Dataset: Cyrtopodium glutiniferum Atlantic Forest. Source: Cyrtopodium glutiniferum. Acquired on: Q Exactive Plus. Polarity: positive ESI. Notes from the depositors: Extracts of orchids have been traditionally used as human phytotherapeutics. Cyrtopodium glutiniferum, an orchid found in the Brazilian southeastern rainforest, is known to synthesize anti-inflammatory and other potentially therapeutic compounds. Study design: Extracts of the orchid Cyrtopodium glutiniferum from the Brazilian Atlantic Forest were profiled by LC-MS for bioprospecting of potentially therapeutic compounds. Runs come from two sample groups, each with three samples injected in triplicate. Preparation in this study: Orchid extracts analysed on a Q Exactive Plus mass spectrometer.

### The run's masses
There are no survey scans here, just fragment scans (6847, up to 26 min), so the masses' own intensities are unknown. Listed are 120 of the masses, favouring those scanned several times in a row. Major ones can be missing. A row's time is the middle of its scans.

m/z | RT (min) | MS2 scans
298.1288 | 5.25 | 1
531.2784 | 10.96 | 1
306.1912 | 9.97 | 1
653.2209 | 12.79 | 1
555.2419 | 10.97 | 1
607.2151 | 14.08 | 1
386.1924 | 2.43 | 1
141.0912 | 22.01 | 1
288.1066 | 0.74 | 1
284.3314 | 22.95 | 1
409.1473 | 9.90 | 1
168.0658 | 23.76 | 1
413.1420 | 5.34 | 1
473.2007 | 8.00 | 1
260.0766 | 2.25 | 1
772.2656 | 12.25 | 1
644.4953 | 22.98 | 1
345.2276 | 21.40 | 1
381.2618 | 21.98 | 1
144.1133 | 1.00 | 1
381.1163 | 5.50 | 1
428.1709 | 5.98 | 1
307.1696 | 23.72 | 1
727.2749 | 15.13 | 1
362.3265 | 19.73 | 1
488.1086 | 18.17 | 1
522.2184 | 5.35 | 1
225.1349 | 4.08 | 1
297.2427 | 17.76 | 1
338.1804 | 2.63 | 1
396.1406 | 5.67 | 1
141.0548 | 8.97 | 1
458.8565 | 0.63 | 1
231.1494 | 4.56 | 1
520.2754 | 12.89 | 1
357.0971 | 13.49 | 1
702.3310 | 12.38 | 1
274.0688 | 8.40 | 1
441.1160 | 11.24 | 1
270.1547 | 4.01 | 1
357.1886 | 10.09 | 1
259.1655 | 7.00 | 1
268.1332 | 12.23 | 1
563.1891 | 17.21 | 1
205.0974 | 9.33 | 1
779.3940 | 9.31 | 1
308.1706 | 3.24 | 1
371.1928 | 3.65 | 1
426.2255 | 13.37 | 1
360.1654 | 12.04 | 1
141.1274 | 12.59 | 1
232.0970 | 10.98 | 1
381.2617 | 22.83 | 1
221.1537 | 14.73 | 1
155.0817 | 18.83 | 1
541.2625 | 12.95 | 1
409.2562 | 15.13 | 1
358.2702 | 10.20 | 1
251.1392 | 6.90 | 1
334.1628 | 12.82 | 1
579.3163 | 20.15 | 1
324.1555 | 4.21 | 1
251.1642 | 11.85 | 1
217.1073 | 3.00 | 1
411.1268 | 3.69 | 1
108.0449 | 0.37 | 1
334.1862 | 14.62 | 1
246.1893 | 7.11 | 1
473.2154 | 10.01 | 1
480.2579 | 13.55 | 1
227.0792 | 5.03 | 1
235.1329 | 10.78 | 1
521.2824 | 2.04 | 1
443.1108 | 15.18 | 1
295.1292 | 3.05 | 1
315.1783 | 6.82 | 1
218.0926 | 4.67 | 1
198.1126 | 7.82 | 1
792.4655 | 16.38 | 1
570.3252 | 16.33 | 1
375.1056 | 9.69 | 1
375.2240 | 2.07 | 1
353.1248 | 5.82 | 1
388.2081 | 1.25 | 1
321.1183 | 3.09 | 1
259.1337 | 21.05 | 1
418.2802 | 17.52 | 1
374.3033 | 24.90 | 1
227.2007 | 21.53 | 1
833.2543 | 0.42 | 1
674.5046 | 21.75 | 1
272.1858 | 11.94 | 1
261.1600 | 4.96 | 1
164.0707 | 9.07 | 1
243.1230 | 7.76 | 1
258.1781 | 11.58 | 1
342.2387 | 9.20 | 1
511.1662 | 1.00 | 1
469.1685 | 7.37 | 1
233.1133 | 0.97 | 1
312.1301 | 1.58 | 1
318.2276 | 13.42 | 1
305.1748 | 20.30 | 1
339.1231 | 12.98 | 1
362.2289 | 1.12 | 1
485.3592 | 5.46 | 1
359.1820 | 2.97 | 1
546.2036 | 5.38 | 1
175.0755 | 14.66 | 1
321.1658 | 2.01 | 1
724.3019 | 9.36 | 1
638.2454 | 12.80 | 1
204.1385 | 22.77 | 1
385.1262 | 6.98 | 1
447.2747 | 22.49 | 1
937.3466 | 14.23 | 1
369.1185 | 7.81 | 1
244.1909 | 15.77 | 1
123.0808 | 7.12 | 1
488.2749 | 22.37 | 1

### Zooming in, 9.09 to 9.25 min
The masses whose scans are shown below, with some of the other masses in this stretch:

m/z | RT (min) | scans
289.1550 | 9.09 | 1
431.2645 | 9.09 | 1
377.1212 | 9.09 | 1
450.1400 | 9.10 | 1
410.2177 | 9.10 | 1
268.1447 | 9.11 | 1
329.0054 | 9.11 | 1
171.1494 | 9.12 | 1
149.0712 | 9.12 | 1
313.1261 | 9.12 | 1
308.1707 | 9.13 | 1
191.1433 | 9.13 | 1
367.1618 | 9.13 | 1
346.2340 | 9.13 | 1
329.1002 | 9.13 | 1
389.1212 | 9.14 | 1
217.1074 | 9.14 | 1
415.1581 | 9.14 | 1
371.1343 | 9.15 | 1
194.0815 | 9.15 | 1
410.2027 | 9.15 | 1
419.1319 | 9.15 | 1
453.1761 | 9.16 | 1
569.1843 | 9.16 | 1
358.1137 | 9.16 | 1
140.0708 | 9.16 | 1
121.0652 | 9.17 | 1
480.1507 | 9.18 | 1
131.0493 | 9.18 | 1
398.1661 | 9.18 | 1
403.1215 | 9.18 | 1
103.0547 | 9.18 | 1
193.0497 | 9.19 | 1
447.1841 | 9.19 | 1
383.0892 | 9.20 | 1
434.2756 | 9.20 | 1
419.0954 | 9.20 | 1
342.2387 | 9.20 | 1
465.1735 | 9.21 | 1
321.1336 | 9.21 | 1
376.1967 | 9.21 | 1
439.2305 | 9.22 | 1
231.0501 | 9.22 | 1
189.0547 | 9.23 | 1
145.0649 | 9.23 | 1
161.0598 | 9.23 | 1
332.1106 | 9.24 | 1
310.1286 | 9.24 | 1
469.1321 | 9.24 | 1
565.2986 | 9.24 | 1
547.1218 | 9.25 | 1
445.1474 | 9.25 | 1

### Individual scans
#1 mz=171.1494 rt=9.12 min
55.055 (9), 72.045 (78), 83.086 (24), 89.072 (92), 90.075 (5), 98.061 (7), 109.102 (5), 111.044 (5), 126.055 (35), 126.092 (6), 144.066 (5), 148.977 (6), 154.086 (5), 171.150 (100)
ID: Ion C9H19N2O+, likely [M+H]+ of C9H18N2O; structure open.
Peak assignments:
  m/z 171.150 C9H19N2O+ (precursor)
  m/z 126.092 C7H12NO+ (loss of C2H7N)
  m/z 109.102 C8H13+ (loss of CH6N2O)
  m/z 98.061 C5H8NO+ (loss of C4H11N)
  m/z 89.072 C3H9N2O+ (loss of C6H10)
  m/z 83.086 C6H11+ (loss of C3H8N2O)
  m/z 72.045 C3H6NO+ (loss of C6H13N)
  m/z 55.055 C4H7+
Candidates for C9H18N2O [M+H]+, with the chance of each:
  20% 3-Cyclohexyl-1,1-dimethylurea, CN(C)C(=O)NC1CCCCC1
  80% not listed

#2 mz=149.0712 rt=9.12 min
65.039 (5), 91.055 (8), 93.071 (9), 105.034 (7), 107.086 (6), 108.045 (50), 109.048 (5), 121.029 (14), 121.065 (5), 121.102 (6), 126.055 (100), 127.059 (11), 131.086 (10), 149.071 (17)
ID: Ion formula probably C8H9N2O+.

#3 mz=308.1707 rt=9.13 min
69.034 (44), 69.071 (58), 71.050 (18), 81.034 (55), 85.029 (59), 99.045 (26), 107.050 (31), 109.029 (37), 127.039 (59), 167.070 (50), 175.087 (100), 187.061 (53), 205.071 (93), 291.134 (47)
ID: Ion C13H26NO7+, likely [M+NH4]+ of C13H22O7; structure open.
Peak assignments:
  m/z 205.071 C8H13O6+
  m/z 167.070 C9H11O3+
  m/z 127.039 C6H7O3+
  m/z 109.029 C6H5O2+
  m/z 107.050 C7H7O+
  m/z 99.045 C5H7O2+
  m/z 85.029 C4H5O2+
  m/z 81.034 C5H5O+
  m/z 71.050 C4H7O+
  m/z 69.071 C5H9+
  m/z 69.034 C4H5O+

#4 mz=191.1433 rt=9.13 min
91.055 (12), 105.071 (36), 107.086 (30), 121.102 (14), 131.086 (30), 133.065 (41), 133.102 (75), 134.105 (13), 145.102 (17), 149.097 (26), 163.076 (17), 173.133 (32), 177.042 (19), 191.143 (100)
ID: The ion is C13H19O+.
Peak assignments:
  m/z 191.143 C13H19O+ (precursor)
  m/z 173.133 C13H17+ (loss of H2O)
  m/z 149.097 C10H13O+ (loss of C3H6)
  m/z 145.102 C11H13+ (loss of C2H6O)
  m/z 133.102 C10H13+ (loss of C3H6O)
  m/z 133.065 C9H9O+ (loss of C4H10)
  m/z 131.086 C10H11+ (loss of C3H8O)
  m/z 121.102 C9H13+ (loss of C4H6O)
  m/z 107.086 C8H11+ (loss of C5H8O)
  m/z 105.071 C8H9+ (loss of C5H10O)
  m/z 91.055 C7H7+

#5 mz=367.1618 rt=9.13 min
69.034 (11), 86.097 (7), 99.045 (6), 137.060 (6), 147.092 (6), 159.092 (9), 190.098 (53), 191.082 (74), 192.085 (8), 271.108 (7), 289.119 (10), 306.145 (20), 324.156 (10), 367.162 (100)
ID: Ion C16H23N4O6+, likely [M+H]+ of C16H22N4O6; structure open.
Peak assignments:
  m/z 367.162 C16H23N4O6+ (precursor)
  m/z 324.156 C15H22N3O5+ (loss of HNCO)
  m/z 289.119 C15H17N2O4+ (loss of CH6N2O2)
  m/z 271.108 C15H15N2O3+
  m/z 191.082 C10H11N2O2+
  m/z 190.098 C10H12N3O+
  m/z 159.092 C10H11N2+
  m/z 147.092 C9H11N2+
  m/z 137.060 C8H9O2+
  m/z 99.045 C5H7O2+
  m/z 86.097 C5H12N+
  m/z 69.034 C4H5O+

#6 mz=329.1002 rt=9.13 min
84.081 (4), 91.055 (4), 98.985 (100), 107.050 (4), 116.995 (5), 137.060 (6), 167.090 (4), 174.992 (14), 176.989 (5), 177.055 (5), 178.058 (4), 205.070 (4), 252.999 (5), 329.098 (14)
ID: Elutes with scan 3, and the two masses fit one molecule, C13H22O7, as [M+NH4]+ there and [M+K]+ here. So this ion is probably C13H22KO7+.
Peak assignments:
  m/z 329.098 C13H22KO7+ (precursor)
  m/z 177.055 C10H9O3+
  m/z 137.060 C8H9O2+
  m/z 116.995 C2H6KO3+
  m/z 107.050 C7H7O+
  m/z 98.985 C2H4KO2+

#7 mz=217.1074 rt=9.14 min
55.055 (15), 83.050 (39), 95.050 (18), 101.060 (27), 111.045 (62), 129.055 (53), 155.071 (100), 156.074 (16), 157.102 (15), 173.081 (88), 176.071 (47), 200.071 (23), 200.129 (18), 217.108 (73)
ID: Ion formula probably C10H17O5+.
Peak assignments:
  m/z 217.108 C10H17O5+ (precursor)
  m/z 173.081 C8H13O4+ (loss of C2H4O)
  m/z 155.071 C8H11O3+ (loss of C2H6O2)
  m/z 129.055 C6H9O3+ (loss of C4H8O2)
  m/z 111.045 C6H7O2+
  m/z 101.060 C5H9O2+
  m/z 95.050 C6H7O+
  m/z 83.050 C5H7O+
  m/z 55.055 C4H7+
Candidates, with the chance of each:
  13% Lactone G (AA-DEG), O=C1CCCCC(=O)OCCOCCO1 as [M+H]+
  4% bis(2-hydroxyethyl) hexanedioate, O=C(CCCCC(=O)OCCO)OCCO as [M+H-H2O]+
  83% not listed

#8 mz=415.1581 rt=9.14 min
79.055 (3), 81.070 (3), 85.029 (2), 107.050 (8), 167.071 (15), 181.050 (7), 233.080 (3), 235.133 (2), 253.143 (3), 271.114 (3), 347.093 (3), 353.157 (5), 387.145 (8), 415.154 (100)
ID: Low-mass fragments fit 107.050 C7H7O+, 85.029 C4H5O2+, 81.070 C6H9+, 79.055 C6H7+.

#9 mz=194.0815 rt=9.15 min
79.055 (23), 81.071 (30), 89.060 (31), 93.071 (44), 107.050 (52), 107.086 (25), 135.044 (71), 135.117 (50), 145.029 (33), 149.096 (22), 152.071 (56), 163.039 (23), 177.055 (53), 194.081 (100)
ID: The ion is C10H12NO3+.
Peak assignments:
  m/z 194.081 C10H12NO3+ (precursor)
  m/z 177.055 C10H9O3+ (loss of NH3)
  m/z 163.039 C9H7O3+ (loss of CH5N)
  m/z 152.071 C8H10NO2+ (loss of C2H2O)
  m/z 145.029 C9H5O2+
  m/z 135.044 C8H7O2+ (loss of C2H5NO)
  m/z 107.086 C8H11+ (loss of C2HNO3)
  m/z 107.050 C7H7O+ (loss of C3H5NO2)
  m/z 93.071 C7H9+
  m/z 89.060 C4H9O2+
  m/z 81.071 C6H9+
  m/z 79.055 C6H7+

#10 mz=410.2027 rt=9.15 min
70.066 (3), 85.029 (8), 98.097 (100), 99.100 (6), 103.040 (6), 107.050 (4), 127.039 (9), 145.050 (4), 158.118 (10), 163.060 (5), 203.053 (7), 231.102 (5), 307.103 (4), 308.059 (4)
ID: Ion formula probably C17H32NO10+. Another ion of the same compound would help confirm this.
Peak assignments:
  m/z 231.102 C14H15O3+
  m/z 163.060 C6H11O5+
  m/z 158.118 C8H16NO2+
  m/z 145.050 C6H9O4+
  m/z 127.039 C6H7O3+
  m/z 103.040 C4H7O3+
  m/z 98.097 C6H12N+
  m/z 85.029 C4H5O2+

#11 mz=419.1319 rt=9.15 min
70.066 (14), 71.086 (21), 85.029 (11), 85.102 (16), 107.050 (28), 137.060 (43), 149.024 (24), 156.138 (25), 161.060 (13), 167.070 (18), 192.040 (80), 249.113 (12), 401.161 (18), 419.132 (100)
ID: Low-mass fragments fit 149.024 C8H5O3+, 107.050 C7H7O+, 85.102 C6H13+, 85.029 C4H5O2+, 71.086 C5H11+, 70.066 C4H8N+.

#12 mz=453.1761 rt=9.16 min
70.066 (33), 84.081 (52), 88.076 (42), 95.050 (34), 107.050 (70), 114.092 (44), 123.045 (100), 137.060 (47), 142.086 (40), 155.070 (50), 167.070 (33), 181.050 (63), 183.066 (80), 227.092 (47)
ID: Low-mass fragments fit 123.045 C7H7O2+, 114.092 C6H12NO+, 107.050 C7H7O+, 95.050 C6H7O+, 88.076 C4H10NO+, 84.081 C5H10N+, 70.066 C4H8N+.

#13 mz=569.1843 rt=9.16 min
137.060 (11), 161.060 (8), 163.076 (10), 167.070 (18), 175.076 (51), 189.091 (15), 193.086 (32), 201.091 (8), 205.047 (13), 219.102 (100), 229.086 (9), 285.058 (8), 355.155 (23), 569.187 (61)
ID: Unassigned.

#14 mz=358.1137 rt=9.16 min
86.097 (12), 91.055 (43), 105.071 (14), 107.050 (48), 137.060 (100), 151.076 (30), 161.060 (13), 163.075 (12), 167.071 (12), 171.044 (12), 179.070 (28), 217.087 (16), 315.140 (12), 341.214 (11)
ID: Ion C15H20NO9+, likely [M+NH4]+ of C15H16O9; structure open. This scan alone may not settle the call.
Peak assignments:
  m/z 217.087 C13H13O3+
  m/z 179.070 C10H11O3+
  m/z 171.044 C11H7O2+
  m/z 167.071 C9H11O3+
  m/z 163.075 C10H11O2+
  m/z 161.060 C10H9O2+
  m/z 151.076 C9H11O2+
  m/z 137.060 C8H9O2+
  m/z 107.050 C7H7O+
  m/z 105.071 C8H9+
  m/z 91.055 C7H7+

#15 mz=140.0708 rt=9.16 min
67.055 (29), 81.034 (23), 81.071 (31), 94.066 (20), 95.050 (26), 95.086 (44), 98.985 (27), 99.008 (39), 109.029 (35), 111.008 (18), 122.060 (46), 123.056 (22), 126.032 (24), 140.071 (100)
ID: The ion is C7H10NO2+.
Peak assignments:
  m/z 140.071 C7H10NO2+ (precursor)
  m/z 122.060 C7H8NO+ (loss of H2O)
  m/z 109.029 C6H5O2+ (loss of CH5N)
  m/z 95.050 C6H7O+ (loss of CH3NO)
  m/z 94.066 C6H8N+ (loss of CH2O2)
  m/z 81.071 C6H9+ (loss of CHNO2)
  m/z 81.034 C5H5O+ (loss of C2H5NO)
  m/z 67.055 C5H7+ (loss of C2H3NO2)

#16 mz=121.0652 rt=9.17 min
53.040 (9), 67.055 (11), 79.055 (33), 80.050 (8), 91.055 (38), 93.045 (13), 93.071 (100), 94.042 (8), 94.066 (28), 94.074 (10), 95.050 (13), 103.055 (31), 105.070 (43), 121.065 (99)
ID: The ion is C8H9O+.
Peak assignments:
  m/z 121.065 C8H9O+ (precursor)
  m/z 103.055 C8H7+ (loss of H2O)
  m/z 95.050 C6H7O+ (loss of C2H2)
  m/z 93.071 C7H9+ (loss of CO)
  m/z 91.055 C7H7+ (loss of CH2O)
  m/z 79.055 C6H7+ (loss of C2H2O)
  m/z 67.055 C5H7+ (loss of C3H2O)
  m/z 53.040 C4H5+ (loss of C4H4O)

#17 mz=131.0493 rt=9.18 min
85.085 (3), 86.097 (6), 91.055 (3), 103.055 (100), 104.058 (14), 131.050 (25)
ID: The ion is C9H7O+. This scan alone may not settle the call.
Peak assignments:
  m/z 131.050 C9H7O+ (precursor)
  m/z 103.055 C8H7+ (loss of CO)

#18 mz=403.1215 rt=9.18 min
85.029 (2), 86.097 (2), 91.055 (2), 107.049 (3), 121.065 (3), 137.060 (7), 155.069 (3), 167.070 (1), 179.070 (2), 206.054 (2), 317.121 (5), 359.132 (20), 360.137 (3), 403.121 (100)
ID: Losses from the precursor: CO2 to 359.132. Low-mass fragments fit 121.065 C8H9O+, 107.049 C7H7O+, 91.055 C7H7+, 86.097 C5H12N+, 85.029 C4H5O2+.

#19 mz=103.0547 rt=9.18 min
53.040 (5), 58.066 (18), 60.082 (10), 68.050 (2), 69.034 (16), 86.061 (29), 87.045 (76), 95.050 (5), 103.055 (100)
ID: The ion is C8H7+. May be an in-source fragment. Much of the strong signal is not assigned to this ion.

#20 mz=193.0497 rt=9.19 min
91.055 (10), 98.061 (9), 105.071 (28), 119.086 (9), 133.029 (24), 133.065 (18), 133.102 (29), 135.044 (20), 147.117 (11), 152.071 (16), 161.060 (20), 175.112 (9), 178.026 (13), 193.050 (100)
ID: Ion C10H9O4+, likely [M+H]+ of C10H8O4; structure open.

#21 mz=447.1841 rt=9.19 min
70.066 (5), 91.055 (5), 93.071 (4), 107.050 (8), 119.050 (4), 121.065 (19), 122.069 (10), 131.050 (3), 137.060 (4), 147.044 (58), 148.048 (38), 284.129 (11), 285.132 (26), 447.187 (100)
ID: Losses from the precursor: C6H10O5 to 285.132. Low-mass fragments fit 121.065 C8H9O+, 107.050 C7H7O+, 93.071 C7H9+, 91.055 C7H7+.

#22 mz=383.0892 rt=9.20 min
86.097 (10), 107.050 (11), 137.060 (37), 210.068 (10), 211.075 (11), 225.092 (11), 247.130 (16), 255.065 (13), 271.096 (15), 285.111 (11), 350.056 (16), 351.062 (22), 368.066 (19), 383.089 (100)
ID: Low-mass fragments fit 107.050 C7H7O+, 86.097 C5H12N+.

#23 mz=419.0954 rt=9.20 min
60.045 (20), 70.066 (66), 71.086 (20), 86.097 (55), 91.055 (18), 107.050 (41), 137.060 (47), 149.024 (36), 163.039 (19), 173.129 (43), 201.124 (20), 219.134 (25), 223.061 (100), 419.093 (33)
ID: Low-mass fragments fit 173.129 C8H17N2O2+, 107.050 C7H7O+, 91.055 C7H7+, 86.097 C5H12N+, 71.086 C5H11+, 70.066 C4H8N+.

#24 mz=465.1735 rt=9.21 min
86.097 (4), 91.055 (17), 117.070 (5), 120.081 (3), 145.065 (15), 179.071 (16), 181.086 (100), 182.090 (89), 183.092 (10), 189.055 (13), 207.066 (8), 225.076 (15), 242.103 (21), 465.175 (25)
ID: Low-mass fragments fit 145.065 C10H9O+, 117.070 C9H9+, 91.055 C7H7+.

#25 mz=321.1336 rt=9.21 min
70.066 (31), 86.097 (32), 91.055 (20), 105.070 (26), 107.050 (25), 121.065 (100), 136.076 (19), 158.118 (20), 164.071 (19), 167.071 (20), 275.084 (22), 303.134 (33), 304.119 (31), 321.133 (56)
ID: Low-mass fragments fit 158.118 C8H16NO2+, 121.065 C8H9O+, 107.050 C7H7O+, 105.070 C8H9+, 91.055 C7H7+, 86.097 C5H12N+, 70.066 C4H8N+.

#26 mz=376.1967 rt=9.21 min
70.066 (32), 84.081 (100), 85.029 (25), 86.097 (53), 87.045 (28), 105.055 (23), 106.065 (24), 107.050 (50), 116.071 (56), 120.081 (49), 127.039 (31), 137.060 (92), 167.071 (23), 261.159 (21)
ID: Ion formula probably C17H30NO8+. This scan alone may not settle the call.
Peak assignments:
  m/z 167.071 C9H11O3+
  m/z 137.060 C8H9O2+
  m/z 127.039 C6H7O3+
  m/z 107.050 C7H7O+
  m/z 105.055 C4H9O3+
  m/z 87.045 C4H7O2+
  m/z 85.029 C4H5O2+

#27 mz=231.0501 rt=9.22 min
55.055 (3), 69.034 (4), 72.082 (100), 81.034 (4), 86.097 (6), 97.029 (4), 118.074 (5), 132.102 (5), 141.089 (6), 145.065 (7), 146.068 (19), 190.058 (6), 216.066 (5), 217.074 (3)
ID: Ion formula probably C9H11O7+. The call may need more than this one scan. Much of the strong signal is not assigned to this ion.

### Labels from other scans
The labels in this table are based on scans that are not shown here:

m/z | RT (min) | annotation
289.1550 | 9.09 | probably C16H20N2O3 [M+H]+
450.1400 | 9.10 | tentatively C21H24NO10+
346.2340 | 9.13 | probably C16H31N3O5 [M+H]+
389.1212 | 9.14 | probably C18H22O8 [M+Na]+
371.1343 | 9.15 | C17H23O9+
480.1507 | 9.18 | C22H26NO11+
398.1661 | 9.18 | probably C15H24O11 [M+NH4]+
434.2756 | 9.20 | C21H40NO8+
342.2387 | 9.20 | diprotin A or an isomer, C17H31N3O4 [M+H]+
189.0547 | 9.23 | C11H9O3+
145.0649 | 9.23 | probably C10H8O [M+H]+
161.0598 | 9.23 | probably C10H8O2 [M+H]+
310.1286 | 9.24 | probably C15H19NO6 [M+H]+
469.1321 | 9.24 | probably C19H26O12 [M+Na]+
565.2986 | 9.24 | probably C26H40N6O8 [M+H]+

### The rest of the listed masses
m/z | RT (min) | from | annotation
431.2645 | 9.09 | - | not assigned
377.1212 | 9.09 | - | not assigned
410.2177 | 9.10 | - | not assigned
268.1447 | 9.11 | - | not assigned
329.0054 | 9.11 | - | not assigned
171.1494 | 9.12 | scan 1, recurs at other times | probably C9H18N2O [M+H]+ (perhaps background, or a peak's tail)
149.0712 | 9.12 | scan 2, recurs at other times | tentatively C8H9N2O+ (perhaps background, or a peak's tail)
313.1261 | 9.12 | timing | probably [M+Na]+ of the molecule that gives 308.1707 (C13H22O7)
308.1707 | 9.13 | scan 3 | probably C13H22O7 [M+NH4]+
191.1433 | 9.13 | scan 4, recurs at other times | C13H19O+ (perhaps background, or a peak's tail)
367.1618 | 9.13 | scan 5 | probably C16H22N4O6 [M+H]+
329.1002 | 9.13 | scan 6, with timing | probably [M+K]+ of the molecule that gives 308.1707 (C13H22O7)
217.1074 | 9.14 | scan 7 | tentatively C10H17O5+
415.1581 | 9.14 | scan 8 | not assigned
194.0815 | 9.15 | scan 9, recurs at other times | C10H12NO3+ (perhaps background, or a peak's tail)
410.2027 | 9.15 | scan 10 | tentatively C17H32NO10+
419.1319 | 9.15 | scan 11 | not assigned
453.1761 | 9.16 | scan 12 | not assigned
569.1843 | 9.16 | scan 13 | not assigned
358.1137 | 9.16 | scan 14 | probably C15H16O9 [M+NH4]+
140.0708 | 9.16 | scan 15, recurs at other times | C7H10NO2+ (perhaps background, or a peak's tail)
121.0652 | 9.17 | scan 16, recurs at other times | C8H9O+ (perhaps background, or a peak's tail)
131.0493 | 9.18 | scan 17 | probably C9H7O+
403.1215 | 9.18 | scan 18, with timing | probably [M+Na]+ of the molecule that gives 398.1661 (C15H24O11)
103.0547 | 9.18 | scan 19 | probably C8H7+ (the spectrum may be mixed)
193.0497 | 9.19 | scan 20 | probably C10H8O4 [M+H]+
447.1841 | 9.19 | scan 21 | not assigned
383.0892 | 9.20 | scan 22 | not assigned
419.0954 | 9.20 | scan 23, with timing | probably [M+K]+ of the molecule that gives 398.1661 (C15H24O11)
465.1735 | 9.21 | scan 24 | not assigned
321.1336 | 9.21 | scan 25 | not assigned
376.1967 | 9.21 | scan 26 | tentatively C17H30NO8+
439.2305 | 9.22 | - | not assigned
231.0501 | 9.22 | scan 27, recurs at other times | tentatively C9H11O7+ (the spectrum may be mixed) (perhaps background, or a peak's tail)
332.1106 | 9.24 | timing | probably [M+Na]+ of the molecule that gives 310.1286 (C15H19NO6)
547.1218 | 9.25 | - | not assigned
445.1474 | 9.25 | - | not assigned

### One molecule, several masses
- At 9.13 min, 3 masses probably come from one molecule, C13H22O7: 308.1707 [M+NH4]+, 313.1261 [M+Na]+ and 329.1002 [M+K]+.
- At 9.18 min, 3 masses probably come from one molecule, C15H24O11: 398.1661 [M+NH4]+, 403.1215 [M+Na]+ and 419.0954 [M+K]+.
- At 9.24 min, 2 masses probably come from one molecule, C15H19NO6: 310.1286 [M+H]+ and 332.1106 [M+Na]+.